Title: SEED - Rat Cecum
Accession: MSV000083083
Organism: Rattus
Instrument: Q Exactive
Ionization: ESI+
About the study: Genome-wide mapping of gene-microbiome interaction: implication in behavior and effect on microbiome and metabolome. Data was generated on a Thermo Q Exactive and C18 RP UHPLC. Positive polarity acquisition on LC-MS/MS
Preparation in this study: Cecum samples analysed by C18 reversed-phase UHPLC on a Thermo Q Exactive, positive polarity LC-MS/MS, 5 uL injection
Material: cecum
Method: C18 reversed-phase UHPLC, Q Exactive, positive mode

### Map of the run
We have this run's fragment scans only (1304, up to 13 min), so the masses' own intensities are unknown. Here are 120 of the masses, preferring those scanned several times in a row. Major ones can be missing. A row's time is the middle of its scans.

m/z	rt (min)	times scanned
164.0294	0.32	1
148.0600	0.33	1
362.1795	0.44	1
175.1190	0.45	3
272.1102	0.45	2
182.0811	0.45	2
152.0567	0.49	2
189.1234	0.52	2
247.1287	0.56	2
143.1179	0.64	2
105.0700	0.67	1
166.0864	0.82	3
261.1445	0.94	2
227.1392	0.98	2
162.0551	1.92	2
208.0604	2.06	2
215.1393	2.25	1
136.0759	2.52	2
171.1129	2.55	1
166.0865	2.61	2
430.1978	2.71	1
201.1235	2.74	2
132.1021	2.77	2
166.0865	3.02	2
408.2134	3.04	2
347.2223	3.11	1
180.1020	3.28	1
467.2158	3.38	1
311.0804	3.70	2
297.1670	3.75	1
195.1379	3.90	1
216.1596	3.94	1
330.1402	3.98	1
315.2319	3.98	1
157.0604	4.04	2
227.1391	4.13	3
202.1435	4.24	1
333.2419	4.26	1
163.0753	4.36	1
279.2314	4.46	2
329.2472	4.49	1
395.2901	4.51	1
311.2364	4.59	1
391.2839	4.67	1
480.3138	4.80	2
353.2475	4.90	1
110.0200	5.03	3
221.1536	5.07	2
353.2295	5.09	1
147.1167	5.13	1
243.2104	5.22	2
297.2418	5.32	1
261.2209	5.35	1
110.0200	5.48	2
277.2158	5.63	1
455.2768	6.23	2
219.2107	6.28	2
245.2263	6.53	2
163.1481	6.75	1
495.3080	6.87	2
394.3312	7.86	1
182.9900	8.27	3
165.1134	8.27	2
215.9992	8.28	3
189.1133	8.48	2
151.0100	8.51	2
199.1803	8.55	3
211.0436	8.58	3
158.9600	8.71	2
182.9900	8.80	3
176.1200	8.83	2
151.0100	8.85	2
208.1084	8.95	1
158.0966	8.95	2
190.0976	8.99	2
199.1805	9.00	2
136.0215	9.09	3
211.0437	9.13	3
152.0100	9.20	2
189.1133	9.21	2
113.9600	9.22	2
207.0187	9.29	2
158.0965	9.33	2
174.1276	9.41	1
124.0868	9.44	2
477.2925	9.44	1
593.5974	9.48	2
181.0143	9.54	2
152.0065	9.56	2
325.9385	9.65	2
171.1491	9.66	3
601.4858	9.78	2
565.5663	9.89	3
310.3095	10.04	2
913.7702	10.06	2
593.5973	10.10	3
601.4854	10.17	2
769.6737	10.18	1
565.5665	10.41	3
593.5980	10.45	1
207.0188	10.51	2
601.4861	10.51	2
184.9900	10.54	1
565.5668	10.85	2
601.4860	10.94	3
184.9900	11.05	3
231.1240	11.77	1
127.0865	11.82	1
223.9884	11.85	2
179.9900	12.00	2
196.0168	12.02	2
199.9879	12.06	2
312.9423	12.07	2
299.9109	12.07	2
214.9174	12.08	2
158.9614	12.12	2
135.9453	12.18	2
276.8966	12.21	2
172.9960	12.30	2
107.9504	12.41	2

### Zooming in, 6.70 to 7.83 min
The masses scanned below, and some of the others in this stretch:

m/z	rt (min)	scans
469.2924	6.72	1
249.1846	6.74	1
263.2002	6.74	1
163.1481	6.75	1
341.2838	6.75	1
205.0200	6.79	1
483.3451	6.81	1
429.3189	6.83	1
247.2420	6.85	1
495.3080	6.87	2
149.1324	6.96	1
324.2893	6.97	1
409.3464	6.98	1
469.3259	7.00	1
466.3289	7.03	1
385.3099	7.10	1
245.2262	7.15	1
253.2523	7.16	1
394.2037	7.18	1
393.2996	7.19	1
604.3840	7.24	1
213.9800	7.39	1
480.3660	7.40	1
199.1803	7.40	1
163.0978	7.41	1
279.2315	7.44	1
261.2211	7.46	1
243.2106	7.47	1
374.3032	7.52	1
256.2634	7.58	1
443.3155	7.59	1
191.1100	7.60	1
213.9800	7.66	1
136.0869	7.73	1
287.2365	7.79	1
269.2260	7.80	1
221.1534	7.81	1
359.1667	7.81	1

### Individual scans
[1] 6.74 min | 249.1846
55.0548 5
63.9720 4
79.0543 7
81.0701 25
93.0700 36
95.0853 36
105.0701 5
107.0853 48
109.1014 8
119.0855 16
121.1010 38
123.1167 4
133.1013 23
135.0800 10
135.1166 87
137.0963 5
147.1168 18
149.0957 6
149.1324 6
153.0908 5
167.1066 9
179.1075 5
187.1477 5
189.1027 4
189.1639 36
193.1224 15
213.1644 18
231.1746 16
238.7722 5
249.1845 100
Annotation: The ion is C16H25O2+.
Fragment ions:
- 55.0548 = C4H7+
- 79.0543 = C6H7+
- 81.0701 = C6H9+
- 93.0700 = C7H9+
- 95.0853 = C7H11+
- 105.0701 = C8H9+
- 107.0853 = C8H11+
- 109.1014 = C8H13+
- 119.0855 = C9H11+
- 121.1010 = C9H13+
- 123.1167 = C9H15+
- 133.1013 = C10H13+
- 135.0800 = C9H11O+
- 135.1166 = C10H15+
- 137.0963 = C9H13O+
- 147.1168 = C11H15+
- 149.0957 = C10H13O+
- 149.1324 = C11H17+
- 153.0908 = C9H13O2+ (C7H12 lost)
- 167.1066 = C10H15O2+ (C6H10 lost)
- 179.1075 = C11H15O2+ (C5H10 lost)
- 187.1477 = C14H19+ (C2H6O2 lost)
- 189.1639 = C14H21+ (C2H4O2 lost)
- 193.1224 = C12H17O2+ (C4H8 lost)
- 213.1644 = C16H21+ (2 H2O lost)
- 231.1746 = C16H23O+ (H2O lost)
- 249.1845 = C16H25O2+ precursor

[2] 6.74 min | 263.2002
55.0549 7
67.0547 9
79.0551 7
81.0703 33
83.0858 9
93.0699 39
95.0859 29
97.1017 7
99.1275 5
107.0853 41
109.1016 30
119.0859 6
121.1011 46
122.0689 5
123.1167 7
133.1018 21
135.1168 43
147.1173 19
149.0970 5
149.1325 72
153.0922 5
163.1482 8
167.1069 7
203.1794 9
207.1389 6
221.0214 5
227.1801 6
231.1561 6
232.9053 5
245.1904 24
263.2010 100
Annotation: The ion is C17H27O2+.
Fragment ions:
- 55.0549 = C4H7+
- 67.0547 = C5H7+
- 79.0551 = C6H7+
- 81.0703 = C6H9+
- 83.0858 = C6H11+
- 93.0699 = C7H9+
- 95.0859 = C7H11+
- 97.1017 = C7H13+
- 107.0853 = C8H11+
- 109.1016 = C8H13+
- 119.0859 = C9H11+
- 121.1011 = C9H13+
- 123.1167 = C9H15+
- 133.1018 = C10H13+
- 135.1168 = C10H15+
- 147.1173 = C11H15+
- 149.0970 = C10H13O+
- 149.1325 = C11H17+
- 163.1482 = C12H19+
- 167.1069 = C10H15O2+ (C7H12 lost)
- 203.1794 = C15H23+ (C2H4O2 lost)
- 207.1389 = C13H19O2+ (C4H8 lost)
- 227.1801 = C17H23+ (2 H2O lost)
- 245.1904 = C17H25O+ (H2O lost)
- 263.2010 = C17H27O2+ precursor

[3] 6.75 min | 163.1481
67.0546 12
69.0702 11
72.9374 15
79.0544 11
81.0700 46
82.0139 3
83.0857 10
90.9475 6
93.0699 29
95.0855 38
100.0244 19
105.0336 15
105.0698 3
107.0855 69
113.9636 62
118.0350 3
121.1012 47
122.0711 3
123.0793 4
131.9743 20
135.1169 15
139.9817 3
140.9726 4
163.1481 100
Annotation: The ion is C12H19+.
Fragment ions:
- 67.0546 = C5H7+ (C7H12 lost)
- 69.0702 = C5H9+ (C7H10 lost)
- 79.0544 = C6H7+ (C6H12 lost)
- 81.0700 = C6H9+ (C6H10 lost)
- 83.0857 = C6H11+ (C6H8 lost)
- 93.0699 = C7H9+ (C5H10 lost)
- 95.0855 = C7H11+ (C5H8 lost)
- 105.0698 = C8H9+ (C4H10 lost)
- 107.0855 = C8H11+ (C4H8 lost)
- 121.1012 = C9H13+ (C3H6 lost)
- 135.1169 = C10H15+ (C2H4 lost)
- 163.1481 = C12H19+ precursor

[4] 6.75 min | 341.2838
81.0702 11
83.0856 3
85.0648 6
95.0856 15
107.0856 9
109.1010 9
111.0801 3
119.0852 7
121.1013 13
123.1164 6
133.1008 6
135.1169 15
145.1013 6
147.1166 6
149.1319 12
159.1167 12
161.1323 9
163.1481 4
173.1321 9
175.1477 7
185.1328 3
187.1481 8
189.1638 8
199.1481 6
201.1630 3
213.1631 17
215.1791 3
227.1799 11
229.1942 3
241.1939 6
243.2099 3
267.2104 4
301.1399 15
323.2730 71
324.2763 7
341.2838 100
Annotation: The ion is C24H37O+.
Chance of each structure:
- CC(CCC=O)C1CCC2C3CCC4CC(O)CCC4(C)C3=CCC12C as [M+H-H2O]+: 0.04
- CC(=O)CCCC1CCC2C3CC=C4CC(O)CCC4(C)C3CCC12C as [M+H-H2O]+: 0.03
- Lithocholic acid, CC(CCC(=O)O)C1CCC2C3CCC4CC(O)CCC4(C)C3CCC12C as [M+H-2H2O]+: 0.03
- none of these: 0.90
Fragment ions:
- 81.0702 = C6H9+
- 83.0856 = C6H11+
- 85.0648 = C5H9O+
- 95.0856 = C7H11+
- 107.0856 = C8H11+
- 109.1010 = C8H13+
- 111.0801 = C7H11O+
- 119.0852 = C9H11+
- 121.1013 = C9H13+
- 123.1164 = C9H15+
- 133.1008 = C10H13+
- 135.1169 = C10H15+
- 145.1013 = C11H13+
- 147.1166 = C11H15+
- 149.1319 = C11H17+
- 159.1167 = C12H15+
- 161.1323 = C12H17+
- 163.1481 = C12H19+
- 173.1321 = C13H17+
- 175.1477 = C13H19+
- 185.1328 = C14H17+
- 187.1481 = C14H19+
- 189.1638 = C14H21+
- 199.1481 = C15H19+
- 201.1630 = C15H21+
- 213.1631 = C16H21+
- 215.1791 = C16H23+
- 227.1799 = C17H23+
- 229.1942 = C17H25+
- 243.2099 = C18H27+ (C6H10O lost)
- 267.2104 = C20H27+ (C4H10O lost)
- 323.2730 = C24H35+ (H2O lost)
- 341.2838 = C24H37O+ precursor

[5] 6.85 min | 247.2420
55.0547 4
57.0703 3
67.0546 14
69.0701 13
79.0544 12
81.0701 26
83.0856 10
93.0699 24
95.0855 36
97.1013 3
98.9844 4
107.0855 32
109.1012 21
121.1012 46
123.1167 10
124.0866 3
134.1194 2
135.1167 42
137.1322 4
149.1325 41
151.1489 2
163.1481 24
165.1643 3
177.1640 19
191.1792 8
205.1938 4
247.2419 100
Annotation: The ion is C18H31+.
Fragment ions:
- 55.0547 = C4H7+
- 57.0703 = C4H9+
- 67.0546 = C5H7+
- 69.0701 = C5H9+
- 79.0544 = C6H7+
- 81.0701 = C6H9+
- 83.0856 = C6H11+
- 93.0699 = C7H9+
- 95.0855 = C7H11+
- 97.1013 = C7H13+
- 107.0855 = C8H11+
- 109.1012 = C8H13+
- 121.1012 = C9H13+
- 123.1167 = C9H15+
- 135.1167 = C10H15+
- 137.1322 = C10H17+
- 149.1325 = C11H17+ (C7H14 lost)
- 151.1489 = C11H19+ (C7H12 lost)
- 163.1481 = C12H19+ (C6H12 lost)
- 165.1643 = C12H21+ (C6H10 lost)
- 177.1640 = C13H21+ (C5H10 lost)
- 191.1792 = C14H23+ (C4H8 lost)
- 247.2419 = C18H31+ precursor

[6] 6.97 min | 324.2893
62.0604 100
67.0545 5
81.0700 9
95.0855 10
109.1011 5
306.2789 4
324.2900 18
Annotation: [M+H]+ of NAE 18:2, C20H37NO2.
Fragment ions:
- 62.0604 = C2H8NO+
- 67.0545 = C5H7+
- 81.0700 = C6H9+
- 95.0855 = C7H11+
- 109.1011 = C8H13+
- 306.2789 = C20H36NO+ (H2O lost)
- 324.2900 = C20H38NO2+ precursor

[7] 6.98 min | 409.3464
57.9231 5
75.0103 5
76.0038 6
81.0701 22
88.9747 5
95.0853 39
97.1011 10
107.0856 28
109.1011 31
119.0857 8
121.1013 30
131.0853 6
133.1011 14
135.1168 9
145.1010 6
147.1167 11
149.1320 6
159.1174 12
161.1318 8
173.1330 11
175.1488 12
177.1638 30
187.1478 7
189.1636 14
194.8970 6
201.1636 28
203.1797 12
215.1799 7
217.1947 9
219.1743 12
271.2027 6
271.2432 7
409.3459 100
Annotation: The ion is C29H45O+.
Fragment ions:
- 81.0701 = C6H9+
- 95.0853 = C7H11+
- 97.1011 = C7H13+
- 107.0856 = C8H11+
- 109.1011 = C8H13+
- 119.0857 = C9H11+
- 121.1013 = C9H13+
- 131.0853 = C10H11+
- 133.1011 = C10H13+
- 135.1168 = C10H15+
- 145.1010 = C11H13+
- 147.1167 = C11H15+
- 149.1320 = C11H17+
- 159.1174 = C12H15+
- 161.1318 = C12H17+
- 173.1330 = C13H17+
- 175.1488 = C13H19+
- 177.1638 = C13H21+
- 187.1478 = C14H19+
- 189.1636 = C14H21+
- 201.1636 = C15H21+
- 203.1797 = C15H23+
- 215.1799 = C16H23+
- 217.1947 = C16H25+
- 219.1743 = C15H23O+
- 271.2432 = C20H31+
- 409.3459 = C29H45O+ precursor

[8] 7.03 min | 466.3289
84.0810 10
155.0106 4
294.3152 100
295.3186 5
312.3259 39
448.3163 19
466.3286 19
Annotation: Likely formula C23H48NO6P ([M+H]+, ion C23H49NO6P+). Class: Glycerophospholipids.
Chance of each structure for C23H48NO6P [M+H]+:
- CCCCCCCCC=CCCCCCCCCNCCOP(=O)(O)OCC(O)CO (in silico): 0.09
- none of these: 0.91
Fragment ions:
- 84.0810 = C5H10N+
- 155.0106 = C3H8O5P+
- 294.3152 = C20H40N+
- 312.3259 = C20H42NO+
- 466.3286 = C23H49NO6P+ precursor

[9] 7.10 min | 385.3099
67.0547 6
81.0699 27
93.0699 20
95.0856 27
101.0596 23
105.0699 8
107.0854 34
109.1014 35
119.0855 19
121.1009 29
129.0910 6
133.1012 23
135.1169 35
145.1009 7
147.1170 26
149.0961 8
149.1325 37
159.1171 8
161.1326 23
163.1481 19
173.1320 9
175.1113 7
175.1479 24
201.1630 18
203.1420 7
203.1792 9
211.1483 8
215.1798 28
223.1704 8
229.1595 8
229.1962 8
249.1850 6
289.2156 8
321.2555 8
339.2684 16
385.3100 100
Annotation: The ion is C26H41O2+.
Fragment ions:
- 67.0547 = C5H7+
- 81.0699 = C6H9+
- 93.0699 = C7H9+
- 95.0856 = C7H11+
- 101.0596 = C5H9O2+
- 105.0699 = C8H9+
- 107.0854 = C8H11+
- 109.1014 = C8H13+
- 119.0855 = C9H11+
- 121.1009 = C9H13+
- 129.0910 = C7H13O2+
- 133.1012 = C10H13+
- 135.1169 = C10H15+
- 145.1009 = C11H13+
- 147.1170 = C11H15+
- 149.0961 = C10H13O+
- 149.1325 = C11H17+
- 159.1171 = C12H15+
- 161.1326 = C12H17+
- 163.1481 = C12H19+
- 173.1320 = C13H17+
- 175.1113 = C12H15O+
- 175.1479 = C13H19+
- 201.1630 = C15H21+
- 203.1792 = C15H23+
- 211.1483 = C16H19+
- 215.1798 = C16H23+
- 229.1595 = C16H21O+
- 249.1850 = C16H25O2+
- 289.2156 = C19H29O2+ (C7H12 lost)
- 339.2684 = C24H35O+ (C2H6O lost)
- 385.3100 = C26H41O2+ precursor

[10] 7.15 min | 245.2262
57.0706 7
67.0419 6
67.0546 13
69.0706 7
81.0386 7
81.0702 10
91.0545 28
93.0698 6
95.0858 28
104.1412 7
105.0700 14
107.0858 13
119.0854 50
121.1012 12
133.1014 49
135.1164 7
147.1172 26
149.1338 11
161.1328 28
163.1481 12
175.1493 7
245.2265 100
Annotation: The ion is C18H29+.
Fragment ions:
- 57.0706 = C4H9+
- 67.0546 = C5H7+
- 69.0706 = C5H9+
- 81.0702 = C6H9+
- 91.0545 = C7H7+
- 93.0698 = C7H9+
- 95.0858 = C7H11+
- 105.0700 = C8H9+
- 107.0858 = C8H11+
- 119.0854 = C9H11+
- 121.1012 = C9H13+
- 133.1014 = C10H13+
- 135.1164 = C10H15+
- 147.1172 = C11H15+ (C7H14 lost)
- 161.1328 = C12H17+ (C6H12 lost)
- 163.1481 = C12H19+ (C6H10 lost)
- 245.2265 = C18H29+ precursor

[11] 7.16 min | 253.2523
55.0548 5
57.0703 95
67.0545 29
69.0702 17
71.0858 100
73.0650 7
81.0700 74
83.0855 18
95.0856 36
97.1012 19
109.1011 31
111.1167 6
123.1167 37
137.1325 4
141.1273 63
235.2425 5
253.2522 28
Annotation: The ion is C17H33O+.
Fragment ions:
- 55.0548 = C4H7+
- 57.0703 = C4H9+
- 67.0545 = C5H7+
- 69.0702 = C5H9+
- 71.0858 = C5H11+
- 73.0650 = C4H9O+
- 81.0700 = C6H9+
- 83.0855 = C6H11+
- 95.0856 = C7H11+
- 97.1012 = C7H13+
- 109.1011 = C8H13+
- 111.1167 = C8H15+
- 123.1167 = C9H15+
- 137.1325 = C10H17+
- 141.1273 = C9H17O+
- 235.2425 = C17H31+ (H2O lost)
- 253.2522 = C17H33O+ precursor

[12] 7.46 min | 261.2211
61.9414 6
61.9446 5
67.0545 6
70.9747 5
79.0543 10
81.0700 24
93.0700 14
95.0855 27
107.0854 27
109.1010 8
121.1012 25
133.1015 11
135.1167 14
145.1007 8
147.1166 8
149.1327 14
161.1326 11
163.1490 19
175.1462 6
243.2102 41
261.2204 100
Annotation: The ion is C18H29O+. Class: Fatty Acyls.
Fragment ions:
- 67.0545 = C5H7+
- 79.0543 = C6H7+
- 81.0700 = C6H9+
- 93.0700 = C7H9+
- 95.0855 = C7H11+
- 107.0854 = C8H11+
- 109.1010 = C8H13+
- 121.1012 = C9H13+
- 133.1015 = C10H13+
- 135.1167 = C10H15+
- 145.1007 = C11H13+
- 147.1166 = C11H15+
- 149.1327 = C11H17+
- 161.1326 = C12H17+
- 163.1490 = C12H19+ (C6H10O lost)
- 243.2102 = C18H27+ (H2O lost)
- 261.2204 = C18H29O+ precursor

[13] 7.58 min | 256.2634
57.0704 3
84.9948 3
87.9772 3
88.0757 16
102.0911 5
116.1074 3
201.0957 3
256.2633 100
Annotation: Likely formula C16H33NO ([M+H]+, ion C16H34NO+). Class: Fatty Acyls.
Fragment ions:
- 57.0704 = C4H9+
- 88.0757 = C4H10NO+
- 102.0911 = C5H12NO+
- 116.1074 = C6H14NO+
- 256.2633 = C16H34NO+ precursor

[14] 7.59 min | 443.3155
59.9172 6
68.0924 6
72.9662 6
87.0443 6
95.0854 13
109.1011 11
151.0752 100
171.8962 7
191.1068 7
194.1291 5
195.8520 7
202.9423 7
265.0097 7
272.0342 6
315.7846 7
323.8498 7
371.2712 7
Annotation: Likely formula C28H42O4 ([M+H]+, ion C28H43O4+). Class: Prenol lipids. A better scan would help confirm this.
Chance of each structure for C28H42O4 [M+H]+:
- CC(=CCCC1(C)CCc2c(C)c(O)cc(C)c2O1)CCC=C(C)CCCC(C)C(=O)O: 0.12
- CC(=CCCC1(C)CCc2cc(O)c(C)c(C)c2O1)CCC=C(C)CCCC(C)C(=O)O (in silico): 0.09
- COC(=O)C(C)CCCC(C)=CCCC(C)=CCCC1(C)CCc2cc(O)cc(C)c2O1: 0.08
- COc1cc(C)c2c(c1)CCC(C)(CCC=C(C)CCC=C(C)CCCC(C)C(=O)O)O2: 0.06
- none of these: 0.65
Fragment ions:
- 87.0443 = C4H7O2+
- 95.0854 = C7H11+
- 109.1011 = C8H13+
- 151.0752 = C9H11O2+
- 191.1068 = C12H15O2+

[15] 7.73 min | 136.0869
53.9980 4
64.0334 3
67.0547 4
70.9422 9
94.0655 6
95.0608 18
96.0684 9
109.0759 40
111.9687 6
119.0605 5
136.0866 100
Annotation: The ion is C7H10N3+.
Fragment ions:
- 67.0547 = C5H7+ (C2H3N3 lost)
- 94.0655 = C6H8N+ (CH2N2 lost)
- 95.0608 = C5H7N2+ (C2H3N lost)
- 109.0759 = C6H9N2+ (HCN lost)
- 119.0605 = C7H7N2+ (NH3 lost)
- 136.0866 = C7H10N3+ precursor

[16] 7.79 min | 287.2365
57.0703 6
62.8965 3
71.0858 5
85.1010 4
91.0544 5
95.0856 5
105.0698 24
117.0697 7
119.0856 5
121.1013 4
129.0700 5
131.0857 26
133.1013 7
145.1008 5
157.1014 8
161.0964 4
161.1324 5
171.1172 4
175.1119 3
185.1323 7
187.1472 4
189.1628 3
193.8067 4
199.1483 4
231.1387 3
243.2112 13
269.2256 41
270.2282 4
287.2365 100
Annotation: The ion is C20H31O+.
Fragment ions:
- 57.0703 = C4H9+
- 71.0858 = C5H11+
- 85.1010 = C6H13+
- 91.0544 = C7H7+
- 95.0856 = C7H11+
- 105.0698 = C8H9+
- 117.0697 = C9H9+
- 119.0856 = C9H11+
- 121.1013 = C9H13+
- 129.0700 = C10H9+
- 131.0857 = C10H11+
- 133.1013 = C10H13+
- 145.1008 = C11H13+
- 157.1014 = C12H13+
- 161.0964 = C11H13O+
- 161.1324 = C12H17+
- 171.1172 = C13H15+
- 175.1119 = C12H15O+
- 185.1323 = C14H17+
- 187.1472 = C14H19+
- 189.1628 = C14H21+ (C6H10O lost)
- 199.1483 = C15H19+ (C5H12O lost)
- 243.2112 = C18H27+ (C2H4O lost)
- 269.2256 = C20H29+ (H2O lost)
- 287.2365 = C20H31O+ precursor

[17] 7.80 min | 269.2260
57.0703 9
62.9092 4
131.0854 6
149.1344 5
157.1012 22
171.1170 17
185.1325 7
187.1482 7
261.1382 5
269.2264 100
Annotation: The ion is C20H29+.
Chance of each structure:
- CC(C)(O)c1ccc2c(c1)CCC1C(C)(C)CCCC21C as [M+H-H2O]+: 0.19
- C=C(C)c1ccc2c(c1)CCC1C(C)(C)CCCC21C as [M+H]+: 0.05
- none of these: 0.76
Fragment ions:
- 57.0703 = C4H9+
- 131.0854 = C10H11+
- 157.1012 = C12H13+
- 171.1170 = C13H15+ (C7H14 lost)
- 185.1325 = C14H17+ (C6H12 lost)
- 187.1482 = C14H19+ (C6H10 lost)
- 269.2264 = C20H29+ precursor

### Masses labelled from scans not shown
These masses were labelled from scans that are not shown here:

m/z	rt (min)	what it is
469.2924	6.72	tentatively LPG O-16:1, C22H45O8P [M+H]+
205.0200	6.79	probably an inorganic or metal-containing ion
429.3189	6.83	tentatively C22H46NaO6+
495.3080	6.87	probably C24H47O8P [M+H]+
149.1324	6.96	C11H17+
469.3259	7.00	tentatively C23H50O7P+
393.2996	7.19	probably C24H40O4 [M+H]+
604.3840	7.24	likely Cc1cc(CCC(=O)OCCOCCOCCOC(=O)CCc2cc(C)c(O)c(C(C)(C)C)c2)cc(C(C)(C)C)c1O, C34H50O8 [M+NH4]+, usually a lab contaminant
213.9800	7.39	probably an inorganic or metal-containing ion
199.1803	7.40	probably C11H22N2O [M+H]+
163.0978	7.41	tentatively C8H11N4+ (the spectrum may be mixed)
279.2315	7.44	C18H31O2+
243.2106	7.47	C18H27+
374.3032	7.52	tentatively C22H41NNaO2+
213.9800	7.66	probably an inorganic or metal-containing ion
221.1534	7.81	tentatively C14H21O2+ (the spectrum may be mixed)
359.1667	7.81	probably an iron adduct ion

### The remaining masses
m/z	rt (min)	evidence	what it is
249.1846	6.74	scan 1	C16H25O2+
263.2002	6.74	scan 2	C17H27O2+
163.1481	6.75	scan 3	C12H19+
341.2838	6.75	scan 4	C24H37O+
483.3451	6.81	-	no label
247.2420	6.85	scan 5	C18H31+
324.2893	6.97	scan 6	NAE 18:2, C20H37NO2 [M+H]+
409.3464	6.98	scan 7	C29H45O+
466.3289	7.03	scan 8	probably C23H48NO6P [M+H]+
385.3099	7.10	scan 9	C26H41O2+
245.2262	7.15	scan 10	C18H29+
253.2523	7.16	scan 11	C17H33O+
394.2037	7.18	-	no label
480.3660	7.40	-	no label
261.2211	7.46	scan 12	C18H29O+
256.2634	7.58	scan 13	probably C16H33NO [M+H]+
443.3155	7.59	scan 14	probably C28H42O4 [M+H]+
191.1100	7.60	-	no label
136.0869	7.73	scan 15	C7H10N3+
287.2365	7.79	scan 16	C20H31O+
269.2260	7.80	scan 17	C20H29+